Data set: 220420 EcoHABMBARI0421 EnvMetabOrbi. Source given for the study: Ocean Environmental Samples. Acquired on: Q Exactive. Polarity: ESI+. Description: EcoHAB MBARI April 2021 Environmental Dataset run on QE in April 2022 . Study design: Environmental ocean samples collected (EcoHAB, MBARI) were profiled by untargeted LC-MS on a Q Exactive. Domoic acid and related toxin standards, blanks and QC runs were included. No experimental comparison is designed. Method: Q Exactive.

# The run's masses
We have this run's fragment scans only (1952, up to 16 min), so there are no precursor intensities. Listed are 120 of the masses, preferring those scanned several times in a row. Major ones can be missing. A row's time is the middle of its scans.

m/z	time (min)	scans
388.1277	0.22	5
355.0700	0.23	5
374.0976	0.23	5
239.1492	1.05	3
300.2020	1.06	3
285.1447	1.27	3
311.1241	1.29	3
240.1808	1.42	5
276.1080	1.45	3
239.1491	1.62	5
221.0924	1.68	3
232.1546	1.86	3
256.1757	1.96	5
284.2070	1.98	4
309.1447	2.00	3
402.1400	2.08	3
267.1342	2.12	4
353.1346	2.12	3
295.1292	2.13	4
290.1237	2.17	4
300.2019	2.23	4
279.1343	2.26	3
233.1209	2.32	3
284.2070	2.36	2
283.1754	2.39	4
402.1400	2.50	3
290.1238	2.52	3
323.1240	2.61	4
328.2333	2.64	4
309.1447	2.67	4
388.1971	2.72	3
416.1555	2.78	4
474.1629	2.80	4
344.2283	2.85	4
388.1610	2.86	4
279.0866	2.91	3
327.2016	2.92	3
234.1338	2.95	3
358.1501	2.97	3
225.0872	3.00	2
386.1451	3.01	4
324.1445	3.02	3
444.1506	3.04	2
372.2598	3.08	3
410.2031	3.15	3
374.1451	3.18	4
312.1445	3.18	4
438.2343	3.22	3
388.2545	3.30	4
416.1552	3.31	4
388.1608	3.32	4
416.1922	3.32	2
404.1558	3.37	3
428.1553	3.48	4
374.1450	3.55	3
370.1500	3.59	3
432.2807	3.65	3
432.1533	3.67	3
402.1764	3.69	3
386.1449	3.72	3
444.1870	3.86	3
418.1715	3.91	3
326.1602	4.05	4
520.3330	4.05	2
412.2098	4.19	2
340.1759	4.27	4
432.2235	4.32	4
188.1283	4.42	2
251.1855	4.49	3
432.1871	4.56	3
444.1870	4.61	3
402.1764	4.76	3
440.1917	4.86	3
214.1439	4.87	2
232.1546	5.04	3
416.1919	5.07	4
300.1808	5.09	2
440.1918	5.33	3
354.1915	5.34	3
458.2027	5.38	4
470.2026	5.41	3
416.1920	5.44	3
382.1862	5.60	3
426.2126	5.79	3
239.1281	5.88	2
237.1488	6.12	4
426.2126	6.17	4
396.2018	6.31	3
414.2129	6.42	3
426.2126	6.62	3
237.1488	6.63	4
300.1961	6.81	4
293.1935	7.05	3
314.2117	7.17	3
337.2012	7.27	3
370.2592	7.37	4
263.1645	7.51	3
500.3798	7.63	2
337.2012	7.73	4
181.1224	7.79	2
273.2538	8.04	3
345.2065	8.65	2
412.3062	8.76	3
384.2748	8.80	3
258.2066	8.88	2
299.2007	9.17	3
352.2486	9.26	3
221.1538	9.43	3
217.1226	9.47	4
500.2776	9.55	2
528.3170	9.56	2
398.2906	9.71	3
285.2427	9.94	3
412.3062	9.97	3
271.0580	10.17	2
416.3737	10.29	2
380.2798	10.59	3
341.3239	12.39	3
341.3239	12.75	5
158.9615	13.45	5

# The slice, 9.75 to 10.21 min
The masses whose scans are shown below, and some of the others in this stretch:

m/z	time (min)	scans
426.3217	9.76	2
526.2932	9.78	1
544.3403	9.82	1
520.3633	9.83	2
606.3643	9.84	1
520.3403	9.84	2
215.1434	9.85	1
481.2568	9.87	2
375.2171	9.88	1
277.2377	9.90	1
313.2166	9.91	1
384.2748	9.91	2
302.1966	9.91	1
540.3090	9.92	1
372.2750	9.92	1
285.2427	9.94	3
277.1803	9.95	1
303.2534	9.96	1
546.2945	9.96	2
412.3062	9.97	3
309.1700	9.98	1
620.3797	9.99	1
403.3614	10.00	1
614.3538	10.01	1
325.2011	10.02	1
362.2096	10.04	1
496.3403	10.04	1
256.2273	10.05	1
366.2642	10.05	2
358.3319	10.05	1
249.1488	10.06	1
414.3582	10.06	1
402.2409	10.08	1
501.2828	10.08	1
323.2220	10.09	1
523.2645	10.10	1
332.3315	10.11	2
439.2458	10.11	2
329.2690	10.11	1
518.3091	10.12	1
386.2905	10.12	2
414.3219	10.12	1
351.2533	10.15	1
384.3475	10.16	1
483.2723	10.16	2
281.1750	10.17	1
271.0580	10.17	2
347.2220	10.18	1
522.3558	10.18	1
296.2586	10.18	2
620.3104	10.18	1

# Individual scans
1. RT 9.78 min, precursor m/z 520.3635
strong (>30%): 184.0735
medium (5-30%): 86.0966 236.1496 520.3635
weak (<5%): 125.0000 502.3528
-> Lipid: LDGTS 20:5 (C30H49NO6, [M+H]+).
Peak assignments: 236.1496 = C10H22NO5+ | 502.3528 = C30H48NO5+ (loss of H2O) | 520.3635 = C30H50NO6+ (precursor)

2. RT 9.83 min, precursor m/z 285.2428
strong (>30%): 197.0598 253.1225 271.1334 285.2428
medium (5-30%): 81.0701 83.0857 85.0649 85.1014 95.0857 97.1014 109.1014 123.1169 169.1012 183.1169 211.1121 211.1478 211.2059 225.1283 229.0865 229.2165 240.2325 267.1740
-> Tentative composition C17H33O3+.

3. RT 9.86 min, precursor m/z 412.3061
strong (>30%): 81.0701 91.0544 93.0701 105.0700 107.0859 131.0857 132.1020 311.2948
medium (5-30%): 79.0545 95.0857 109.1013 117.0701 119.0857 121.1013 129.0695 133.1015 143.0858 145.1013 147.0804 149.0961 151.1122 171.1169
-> Composition C23H42NO5+; not identified further. Estimated probability 1.00.
Peak assignments: 79.0545 = C6H7+ | 81.0701 = C6H9+ | 91.0544 = C7H7+ | 93.0701 = C7H9+ | 95.0857 = C7H11+ | 105.0700 = C8H9+ | 107.0859 = C8H11+ | 109.1013 = C8H13+ | 117.0701 = C9H9+ | 119.0857 = C9H11+ | 121.1013 = C9H13+ | 129.0695 = C10H9+ | 131.0857 = C10H11+ | 133.1015 = C10H13+ | 143.0858 = C11H11+ | 145.1013 = C11H13+ | 147.0804 = C10H11O+ | 149.0961 = C10H13O+ | 151.1122 = C10H15O+ | 171.1169 = C13H15+ | 311.2948 = C20H39O2+ (loss of C3H3NO3)

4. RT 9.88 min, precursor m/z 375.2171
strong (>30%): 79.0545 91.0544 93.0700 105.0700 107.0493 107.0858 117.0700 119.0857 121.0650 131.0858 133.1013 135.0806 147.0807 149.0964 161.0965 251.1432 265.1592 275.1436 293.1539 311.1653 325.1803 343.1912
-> Likely formula C22H30O5 ([M+H]+, ion C22H31O5+). Estimated probability 0.83.
Peak assignments: 79.0545 = C6H7+ | 91.0544 = C7H7+ | 93.0700 = C7H9+ | 105.0700 = C8H9+ | 107.0493 = C7H7O+ | 107.0858 = C8H11+ | 117.0700 = C9H9+ | 119.0857 = C9H11+ | 121.0650 = C8H9O+ | 131.0858 = C10H11+ | 133.1013 = C10H13+ | 135.0806 = C9H11O+ | 147.0807 = C10H11O+ | 149.0964 = C10H13O+ | 161.0965 = C11H13O+ | 265.1592 = C19H21O+ | 275.1436 = C20H19O+ | 293.1539 = C20H21O2+ | 311.1653 = C20H23O3+ | 325.1803 = C21H25O3+ | 343.1912 = C21H27O4+ (loss of CH4O)
Candidates, with the chance of each: 0.34 COC1=CC(C)C2CC3OC(=O)CC4C(C)=C(OC)CC(C2(C)C1=O)C34C as [M+H]+ | 0.03 Nigakilactone B, COC1=CC(C)C2CC3OC(=O)CC4C(C)C(OC)C(O)C(C2(C)C1=O)C34C as [M+H-H2O]+ | 0.63 other

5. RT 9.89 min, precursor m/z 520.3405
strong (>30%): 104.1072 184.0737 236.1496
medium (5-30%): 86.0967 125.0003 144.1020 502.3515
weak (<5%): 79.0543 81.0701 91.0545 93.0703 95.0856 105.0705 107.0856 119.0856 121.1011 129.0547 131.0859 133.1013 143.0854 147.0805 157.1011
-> Fragments are those of a lysophosphatidylcholine. Mass fits LPC 18:2, C26H50NO7P, as [M+H]+.
Peak assignments: 81.0701 = C6H9+ | 86.0967 = C5H12N+ | 91.0545 = C7H7+ | 93.0703 = C7H9+ | 95.0856 = C7H11+ | 104.1072 = C5H14NO+ | 107.0856 = C8H11+ | 125.0003 = C2H6O4P+ | 131.0859 = C10H11+ | 144.1020 = C7H14NO2+ | 184.0737 = C5H15NO4P+

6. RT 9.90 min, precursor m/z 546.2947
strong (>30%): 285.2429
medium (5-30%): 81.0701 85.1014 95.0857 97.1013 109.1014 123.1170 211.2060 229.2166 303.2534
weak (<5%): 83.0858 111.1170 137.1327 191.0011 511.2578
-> Tentatively the lipid SQMG 14:0 (C23H44O11S, [M+NH4]+). Estimated probability 0.67.
Peak assignments: 81.0701 = C6H9+ | 85.1014 = C6H13+ | 95.0857 = C7H11+ | 97.1013 = C7H13+ | 109.1014 = C8H13+ | 111.1170 = C8H15+ | 123.1170 = C9H15+ | 211.2060 = C14H27O+ | 229.2166 = C14H29O2+ | 285.2429 = C17H33O3+ | 303.2534 = C17H35O4+ | 511.2578 = C23H43O10S+ (loss of H2O + NH3)

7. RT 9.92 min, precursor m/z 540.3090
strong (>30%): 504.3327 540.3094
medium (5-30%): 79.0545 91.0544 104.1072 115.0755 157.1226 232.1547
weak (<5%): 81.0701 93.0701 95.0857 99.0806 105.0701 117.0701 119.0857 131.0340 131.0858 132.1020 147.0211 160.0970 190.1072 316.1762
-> Precursor loses HCl to 504.3327. Small ions: 160.0970 C7H14NO3+, 157.1226 C9H17O2+, 132.1020 C6H14NO2+, 119.0857 C9H11+, 115.0755 C6H11O2+, 105.0701 C8H9+, 104.1072 C5H14NO+, 99.0806 C6H11O+, 93.0701 C7H9+, 91.0544 C7H7+, 81.0701 C6H9+, 79.0545 C6H7+.

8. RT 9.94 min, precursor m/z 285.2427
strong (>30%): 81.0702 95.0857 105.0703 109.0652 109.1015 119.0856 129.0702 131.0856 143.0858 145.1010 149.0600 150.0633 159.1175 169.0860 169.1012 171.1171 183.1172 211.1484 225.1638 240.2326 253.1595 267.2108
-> Composition C17H33O3+; not identified further. This scan alone may not settle the call.

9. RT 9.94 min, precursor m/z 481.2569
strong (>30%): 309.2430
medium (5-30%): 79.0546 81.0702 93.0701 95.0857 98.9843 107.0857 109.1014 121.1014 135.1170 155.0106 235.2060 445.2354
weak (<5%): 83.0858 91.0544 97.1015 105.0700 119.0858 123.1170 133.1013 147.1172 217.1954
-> Lipid LPG 16:2 (C22H41O9P, [M+H]+); chains and positions are not fixed. Estimated probability 0.91.
Peak assignments: 79.0546 = C6H7+ | 81.0702 = C6H9+ | 83.0858 = C6H11+ | 93.0701 = C7H9+ | 95.0857 = C7H11+ | 98.9843 = H4O4P+ | 107.0857 = C8H11+ | 109.1014 = C8H13+ | 119.0858 = C9H11+ | 121.1014 = C9H13+ | 123.1170 = C9H15+ | 133.1013 = C10H13+ | 135.1170 = C10H15+ | 147.1172 = C11H15+ | 155.0106 = C3H8O5P+ | 235.2060 = C16H27O+ | 309.2430 = C19H33O3+ (loss of C3H9O6P) | 445.2354 = C22H38O7P+ (loss of 2 H2O)

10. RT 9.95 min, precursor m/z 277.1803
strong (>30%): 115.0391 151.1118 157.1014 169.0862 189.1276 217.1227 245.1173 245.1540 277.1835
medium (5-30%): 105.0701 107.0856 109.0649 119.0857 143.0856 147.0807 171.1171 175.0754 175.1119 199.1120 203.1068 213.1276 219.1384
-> Composition C17H25O3+; not identified further. Estimated probability 0.96.
Peak assignments: 105.0701 = C8H9+ (loss of C9H16O3) | 107.0856 = C8H11+ (loss of C9H14O3) | 109.0649 = C7H9O+ (loss of C10H16O2) | 115.0391 = C5H7O3+ (loss of C12H18) | 119.0857 = C9H11+ (loss of C8H14O3) | 143.0856 = C11H11+ (loss of C6H14O3) | 147.0807 = C10H11O+ (loss of C7H14O2) | 151.1118 = C10H15O+ (loss of C7H10O2) | 157.1014 = C12H13+ (loss of C5H12O3) | 169.0862 = C9H13O3+ (loss of C8H12) | 171.1171 = C13H15+ (loss of C4H10O3) | 175.0754 = C11H11O2+ (loss of C6H14O) | 175.1119 = C12H15O+ (loss of C5H10O2) | 189.1276 = C13H17O+ (loss of C4H8O2) | 199.1120 = C14H15O+ | 203.1068 = C13H15O2+ (loss of C4H10O) | 213.1276 = C15H17O+ | 217.1227 = C14H17O2+ (loss of C3H8O) | 219.1384 = C14H19O2+ (loss of C3H6O) | 245.1540 = C16H21O2+ (loss of CH4O) | 277.1835 = C17H25O3+ (precursor)

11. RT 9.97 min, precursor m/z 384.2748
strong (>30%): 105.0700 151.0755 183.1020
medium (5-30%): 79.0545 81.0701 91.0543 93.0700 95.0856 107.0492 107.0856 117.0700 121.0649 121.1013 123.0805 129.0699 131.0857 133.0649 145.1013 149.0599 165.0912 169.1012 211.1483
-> Composition C21H38NO5+; not identified further. Estimated probability 1.00.
Peak assignments: 79.0545 = C6H7+ | 81.0701 = C6H9+ | 91.0543 = C7H7+ | 93.0700 = C7H9+ | 95.0856 = C7H11+ | 105.0700 = C8H9+ | 107.0492 = C7H7O+ | 107.0856 = C8H11+ | 117.0700 = C9H9+ | 121.0649 = C8H9O+ | 121.1013 = C9H13+ | 123.0805 = C8H11O+ | 129.0699 = C10H9+ | 131.0857 = C10H11+ | 133.0649 = C9H9O+ | 145.1013 = C11H13+ | 149.0599 = C9H9O2+ | 151.0755 = C9H11O2+ | 165.0912 = C10H13O2+ | 169.1012 = C13H13+ | 183.1020 = C10H15O3+ | 211.1483 = C16H19+

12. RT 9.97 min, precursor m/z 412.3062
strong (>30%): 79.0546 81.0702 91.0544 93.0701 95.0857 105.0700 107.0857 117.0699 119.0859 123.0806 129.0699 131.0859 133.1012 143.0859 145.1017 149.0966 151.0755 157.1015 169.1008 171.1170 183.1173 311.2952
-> Likely formula C23H38O5 ([M+NH4]+, ion C23H42NO5+). Estimated probability 0.76.
Peak assignments: 79.0546 = C6H7+ | 81.0702 = C6H9+ | 91.0544 = C7H7+ | 93.0701 = C7H9+ | 95.0857 = C7H11+ | 105.0700 = C8H9+ | 107.0857 = C8H11+ | 117.0699 = C9H9+ | 119.0859 = C9H11+ | 123.0806 = C8H11O+ | 129.0699 = C10H9+ | 131.0859 = C10H11+ | 133.1012 = C10H13+ | 143.0859 = C11H11+ | 145.1017 = C11H13+ | 149.0966 = C10H13O+ | 151.0755 = C9H11O2+ | 157.1015 = C12H13+ | 169.1008 = C13H13+ | 171.1170 = C13H15+ | 183.1173 = C14H15+ | 311.2952 = C20H39O2+ (loss of C3H3NO3)

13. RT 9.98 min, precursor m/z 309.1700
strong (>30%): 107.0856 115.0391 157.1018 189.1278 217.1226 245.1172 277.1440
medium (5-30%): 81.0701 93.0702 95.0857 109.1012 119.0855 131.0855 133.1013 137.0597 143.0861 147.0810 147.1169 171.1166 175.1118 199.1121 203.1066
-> Composition C17H25O5+; not identified further. Estimated probability 1.00.
Peak assignments: 81.0701 = C6H9+ | 93.0702 = C7H9+ | 95.0857 = C7H11+ | 107.0856 = C8H11+ | 109.1012 = C8H13+ | 115.0391 = C5H7O3+ (loss of C12H18O2) | 119.0855 = C9H11+ (loss of C8H14O5) | 131.0855 = C10H11+ (loss of C7H14O5) | 133.1013 = C10H13+ (loss of C7H12O5) | 137.0597 = C8H9O2+ (loss of C9H16O3) | 143.0861 = C11H11+ (loss of C6H14O5) | 147.0810 = C10H11O+ (loss of C7H14O4) | 147.1169 = C11H15+ (loss of C6H10O5) | 157.1018 = C12H13+ (loss of C5H12O5) | 171.1166 = C13H15+ (loss of C4H10O5) | 175.1118 = C12H15O+ (loss of C5H10O4) | 189.1278 = C13H17O+ (loss of C4H8O4) | 199.1121 = C14H15O+ | 203.1066 = C13H15O2+ (loss of C4H10O3) | 217.1226 = C14H17O2+ (loss of C3H8O3) | 245.1172 = C15H17O3+ | 277.1440 = C16H21O4+ (loss of CH4O)

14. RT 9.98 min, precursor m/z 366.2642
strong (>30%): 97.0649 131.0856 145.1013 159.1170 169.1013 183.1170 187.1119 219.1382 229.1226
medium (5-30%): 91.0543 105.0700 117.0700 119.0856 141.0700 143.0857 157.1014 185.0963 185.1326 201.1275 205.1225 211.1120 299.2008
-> Likely formula C21H32O4 ([M+NH4]+, ion C21H36NO4+). Estimated probability 0.97.
Peak assignments: 91.0543 = C7H7+ | 97.0649 = C6H9O+ | 105.0700 = C8H9+ | 117.0700 = C9H9+ | 119.0856 = C9H11+ | 131.0856 = C10H11+ | 141.0700 = C11H9+ | 143.0857 = C11H11+ | 145.1013 = C11H13+ | 157.1014 = C12H13+ | 159.1170 = C12H15+ | 169.1013 = C13H13+ | 183.1170 = C14H15+ | 185.0963 = C13H13O+ | 185.1326 = C14H17+ | 187.1119 = C13H15O+ | 201.1275 = C14H17O+ | 205.1225 = C13H17O2+ (loss of C8H19NO2) | 219.1382 = C14H19O2+ (loss of C7H17NO2) | 299.2008 = C20H27O2+

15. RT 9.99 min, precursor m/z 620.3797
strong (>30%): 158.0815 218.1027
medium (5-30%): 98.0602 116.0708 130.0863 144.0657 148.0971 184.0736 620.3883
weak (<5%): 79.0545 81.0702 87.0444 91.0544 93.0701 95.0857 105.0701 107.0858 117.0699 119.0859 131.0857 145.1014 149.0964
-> Formula candidates: C34H54NO9+, score 0.81. Assuming C34H54NO9+: assigned product ions: 218.1027 C9H16NO5+, 158.0815 C7H12NO3+, 87.0444 C4H7O2+.

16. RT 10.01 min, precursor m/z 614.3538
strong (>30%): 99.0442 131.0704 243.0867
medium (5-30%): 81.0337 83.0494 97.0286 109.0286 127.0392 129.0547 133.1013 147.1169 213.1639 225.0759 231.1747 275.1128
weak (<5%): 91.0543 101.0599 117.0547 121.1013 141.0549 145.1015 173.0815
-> Likely formula C31H48O11 ([M+NH4]+, ion C31H52NO11+). Estimated probability 0.95.
Peak assignments: 81.0337 = C5H5O+ | 83.0494 = C5H7O+ | 97.0286 = C5H5O2+ | 99.0442 = C5H7O2+ | 109.0286 = C6H5O2+ | 117.0547 = C5H9O3+ | 121.1013 = C9H13+ | 127.0392 = C6H7O3+ | 129.0547 = C6H9O3+ | 131.0704 = C6H11O3+ | 133.1013 = C10H13+ | 141.0549 = C7H9O3+ | 147.1169 = C11H15+ | 213.1639 = C16H21+ | 225.0759 = C11H13O5+ | 231.1747 = C16H23O+ | 243.0867 = C11H15O6+ | 275.1128 = C12H19O7+

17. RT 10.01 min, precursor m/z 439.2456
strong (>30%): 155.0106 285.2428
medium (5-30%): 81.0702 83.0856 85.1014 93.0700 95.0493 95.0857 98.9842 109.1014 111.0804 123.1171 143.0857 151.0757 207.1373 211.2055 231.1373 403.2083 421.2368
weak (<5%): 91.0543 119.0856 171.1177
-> Tentatively the lipid LPG 14:0 (C20H41O9P, [M+H-H2O]+). Estimated probability 0.69.
Peak assignments: 81.0702 = C6H9+ | 83.0856 = C6H11+ | 85.1014 = C6H13+ | 91.0543 = C7H7+ | 93.0700 = C7H9+ | 95.0493 = C6H7O+ | 95.0857 = C7H11+ | 98.9842 = H4O4P+ | 109.1014 = C8H13+ | 111.0804 = C7H11O+ | 119.0856 = C9H11+ | 123.1171 = C9H15+ | 143.0857 = C11H11+ | 151.0757 = C9H11O2+ | 155.0106 = C3H8O5P+ | 171.1177 = C13H15+ | 207.1373 = C13H19O2+ | 211.2055 = C14H27O+ | 231.1373 = C15H19O2+ | 285.2428 = C17H33O3+ (loss of C3H7O5P) | 421.2368 = C20H38O7P+ (loss of H2O)

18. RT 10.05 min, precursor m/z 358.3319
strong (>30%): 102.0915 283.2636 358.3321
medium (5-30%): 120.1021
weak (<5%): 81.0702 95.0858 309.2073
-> Likely formula C21H43NO3 ([M+H]+, ion C21H44NO3+). Estimated probability 0.91. Likely class: Fatty Acyls.
Peak assignments: 102.0915 = C5H12NO+ | 120.1021 = C5H14NO2+ | 283.2636 = C18H35O2+ (loss of C3H9NO) | 358.3321 = C21H44NO3+ (precursor)

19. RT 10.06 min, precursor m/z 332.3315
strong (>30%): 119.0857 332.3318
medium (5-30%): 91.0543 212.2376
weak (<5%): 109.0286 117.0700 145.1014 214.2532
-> Composition C23H42N+; not identified further. Estimated probability 1.00.
Peak assignments: 91.0543 = C7H7+ | 119.0857 = C9H11+ | 212.2376 = C14H30N+ (loss of C9H12) | 332.3318 = C23H42N+ (precursor)

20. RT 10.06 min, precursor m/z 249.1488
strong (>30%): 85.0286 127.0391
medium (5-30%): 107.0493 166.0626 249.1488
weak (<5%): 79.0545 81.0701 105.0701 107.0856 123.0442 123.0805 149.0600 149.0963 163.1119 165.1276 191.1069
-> Composition C15H21O3+; not identified further. Estimated probability 1.00.
Peak assignments: 85.0286 = C4H5O2+ (loss of C11H16O) | 107.0493 = C7H7O+ (loss of C8H14O2) | 127.0391 = C6H7O3+ (loss of C9H14) | 149.0600 = C9H9O2+ (loss of C6H12O) | 249.1488 = C15H21O3+ (precursor)

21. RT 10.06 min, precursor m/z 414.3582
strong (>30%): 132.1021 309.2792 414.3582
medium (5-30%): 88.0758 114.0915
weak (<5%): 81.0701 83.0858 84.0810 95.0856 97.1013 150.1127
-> Composition C24H48NO4+; not identified further. Estimated probability 1.00. Likely class: Fatty Acyls.
Peak assignments: 88.0758 = C4H10NO+ | 114.0915 = C6H12NO+ | 132.1021 = C6H14NO2+ | 150.1127 = C6H16NO3+ | 309.2792 = C20H37O2+ (loss of C4H11NO2) | 414.3582 = C24H48NO4+ (precursor)

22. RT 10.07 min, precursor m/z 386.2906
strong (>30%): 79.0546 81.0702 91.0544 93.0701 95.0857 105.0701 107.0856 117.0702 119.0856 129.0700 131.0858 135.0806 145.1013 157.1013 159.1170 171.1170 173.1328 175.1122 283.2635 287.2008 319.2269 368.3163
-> Tentative composition C21H40NO5+. Estimated probability 0.89.
Peak assignments: 79.0546 = C6H7+ | 81.0702 = C6H9+ | 91.0544 = C7H7+ | 93.0701 = C7H9+ | 95.0857 = C7H11+ | 105.0701 = C8H9+ | 107.0856 = C8H11+ | 117.0702 = C9H9+ | 119.0856 = C9H11+ | 129.0700 = C10H9+ | 131.0858 = C10H11+ | 135.0806 = C9H11O+ | 145.1013 = C11H13+ | 157.1013 = C12H13+ | 159.1170 = C12H15+ | 171.1170 = C13H15+ | 173.1328 = C13H17+ | 175.1122 = C12H15O+ | 283.2635 = C18H35O2+ (loss of C3H5NO3) | 287.2008 = C19H27O2+ | 319.2269 = C20H31O3+

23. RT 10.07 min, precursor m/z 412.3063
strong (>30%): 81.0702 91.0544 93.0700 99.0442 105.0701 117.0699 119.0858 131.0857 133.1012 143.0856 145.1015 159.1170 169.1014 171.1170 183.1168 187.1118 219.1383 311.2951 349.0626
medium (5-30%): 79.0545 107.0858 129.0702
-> Likely formula C23H38O5 ([M+NH4]+, ion C23H42NO5+). This scan alone may not settle the call. Estimated probability 0.73.
Peak assignments: 79.0545 = C6H7+ | 81.0702 = C6H9+ | 91.0544 = C7H7+ | 93.0700 = C7H9+ | 99.0442 = C5H7O2+ | 105.0701 = C8H9+ | 107.0858 = C8H11+ | 117.0699 = C9H9+ | 119.0858 = C9H11+ | 129.0702 = C10H9+ | 131.0857 = C10H11+ | 133.1012 = C10H13+ | 143.0856 = C11H11+ | 145.1015 = C11H13+ | 159.1170 = C12H15+ | 169.1014 = C13H13+ | 171.1170 = C13H15+ | 183.1168 = C14H15+ | 187.1118 = C13H15O+ | 219.1383 = C14H19O2+ | 311.2951 = C20H39O2+ (loss of C3H3NO3)

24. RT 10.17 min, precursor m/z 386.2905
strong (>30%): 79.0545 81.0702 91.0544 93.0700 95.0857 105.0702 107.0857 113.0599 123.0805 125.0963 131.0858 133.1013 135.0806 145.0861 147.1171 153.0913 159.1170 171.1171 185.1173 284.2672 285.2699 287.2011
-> Tentative composition C21H40NO5+. Estimated probability 0.66.
Peak assignments: 79.0545 = C6H7+ | 81.0702 = C6H9+ | 91.0544 = C7H7+ | 93.0700 = C7H9+ | 95.0857 = C7H11+ | 105.0702 = C8H9+ | 107.0857 = C8H11+ | 113.0599 = C6H9O2+ | 123.0805 = C8H11O+ | 125.0963 = C8H13O+ | 131.0858 = C10H11+ | 133.1013 = C10H13+ | 135.0806 = C9H11O+ | 145.0861 = C7H13O3+ | 147.1171 = C11H15+ | 153.0913 = C9H13O2+ | 159.1170 = C12H15+ | 171.1171 = C13H15+ | 185.1173 = C10H17O3+ | 287.2011 = C19H27O2+
Candidates for C21H36O5 [M+NH4]+, with the chance of each: 0.14 Carboprost, CCCCCC(C)(O)C=CC1C(O)CC(O)C1CC=CCCCC(=O)O | 0.04 Beta-Cortol, CC12CCC(O)CC1CCC1C2C(O)CC2(C)C1CCC2(O)C(O)CO | 0.82 other

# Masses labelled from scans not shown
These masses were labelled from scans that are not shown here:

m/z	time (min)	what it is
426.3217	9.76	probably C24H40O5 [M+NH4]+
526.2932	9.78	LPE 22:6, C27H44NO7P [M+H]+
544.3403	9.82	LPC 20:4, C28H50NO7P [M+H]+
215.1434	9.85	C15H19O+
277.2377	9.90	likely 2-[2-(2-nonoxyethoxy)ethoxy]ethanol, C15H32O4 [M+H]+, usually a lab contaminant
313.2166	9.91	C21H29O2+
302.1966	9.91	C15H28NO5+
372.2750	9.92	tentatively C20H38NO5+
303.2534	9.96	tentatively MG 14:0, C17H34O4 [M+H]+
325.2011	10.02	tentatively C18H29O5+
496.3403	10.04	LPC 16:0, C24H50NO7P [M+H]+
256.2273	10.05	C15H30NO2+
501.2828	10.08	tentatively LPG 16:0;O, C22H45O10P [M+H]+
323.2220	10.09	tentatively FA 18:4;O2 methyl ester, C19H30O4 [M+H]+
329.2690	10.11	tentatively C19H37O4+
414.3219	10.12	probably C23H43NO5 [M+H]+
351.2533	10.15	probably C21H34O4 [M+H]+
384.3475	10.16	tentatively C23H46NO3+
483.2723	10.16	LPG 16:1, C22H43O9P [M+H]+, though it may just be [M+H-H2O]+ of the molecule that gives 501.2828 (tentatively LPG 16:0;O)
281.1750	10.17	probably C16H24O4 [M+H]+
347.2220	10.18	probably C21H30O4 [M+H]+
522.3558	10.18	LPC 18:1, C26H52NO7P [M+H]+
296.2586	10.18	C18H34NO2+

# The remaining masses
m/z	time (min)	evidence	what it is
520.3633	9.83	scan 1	LDGTS 20:5, C30H49NO6 [M+H]+
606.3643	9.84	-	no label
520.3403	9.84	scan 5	LPC 18:2, C26H50NO7P [M+H]+
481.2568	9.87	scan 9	LPG 16:2, C22H41O9P [M+H]+
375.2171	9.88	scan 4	probably C22H30O5 [M+H]+
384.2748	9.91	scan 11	C21H38NO5+
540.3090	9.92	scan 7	no label
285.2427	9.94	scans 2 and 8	tentatively C17H33O3+
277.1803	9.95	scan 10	C17H25O3+
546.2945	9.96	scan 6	tentatively SQMG 14:0, C23H44O11S [M+NH4]+
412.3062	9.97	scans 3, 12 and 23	probably C23H38O5 [M+NH4]+
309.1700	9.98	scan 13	C17H25O5+
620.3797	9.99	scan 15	no label
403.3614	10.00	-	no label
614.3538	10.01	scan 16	probably C31H48O11 [M+NH4]+
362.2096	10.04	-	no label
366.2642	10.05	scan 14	probably C21H32O4 [M+NH4]+
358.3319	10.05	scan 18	probably C21H43NO3 [M+H]+
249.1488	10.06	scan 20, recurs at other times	C15H21O3+ (perhaps background, or a peak's tail)
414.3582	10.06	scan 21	C24H48NO4+
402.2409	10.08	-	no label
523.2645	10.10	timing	probably [M+Na]+ of the molecule that gives 501.2828 (tentatively LPG 16:0;O)
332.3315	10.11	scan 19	C23H42N+
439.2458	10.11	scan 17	tentatively LPG 14:0, C20H41O9P [M+H-H2O]+
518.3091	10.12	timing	probably [M+NH4]+ of the molecule that gives 501.2828 (tentatively LPG 16:0;O)
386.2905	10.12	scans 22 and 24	tentatively C21H40NO5+
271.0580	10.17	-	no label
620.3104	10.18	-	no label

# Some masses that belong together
- At 10.08 min, 3 masses probably come from one molecule, tentatively LPG 16:0;O (C22H45O10P): 501.2828 [M+H]+, 523.2645 [M+Na]+ and 518.3091 [M+NH4]+.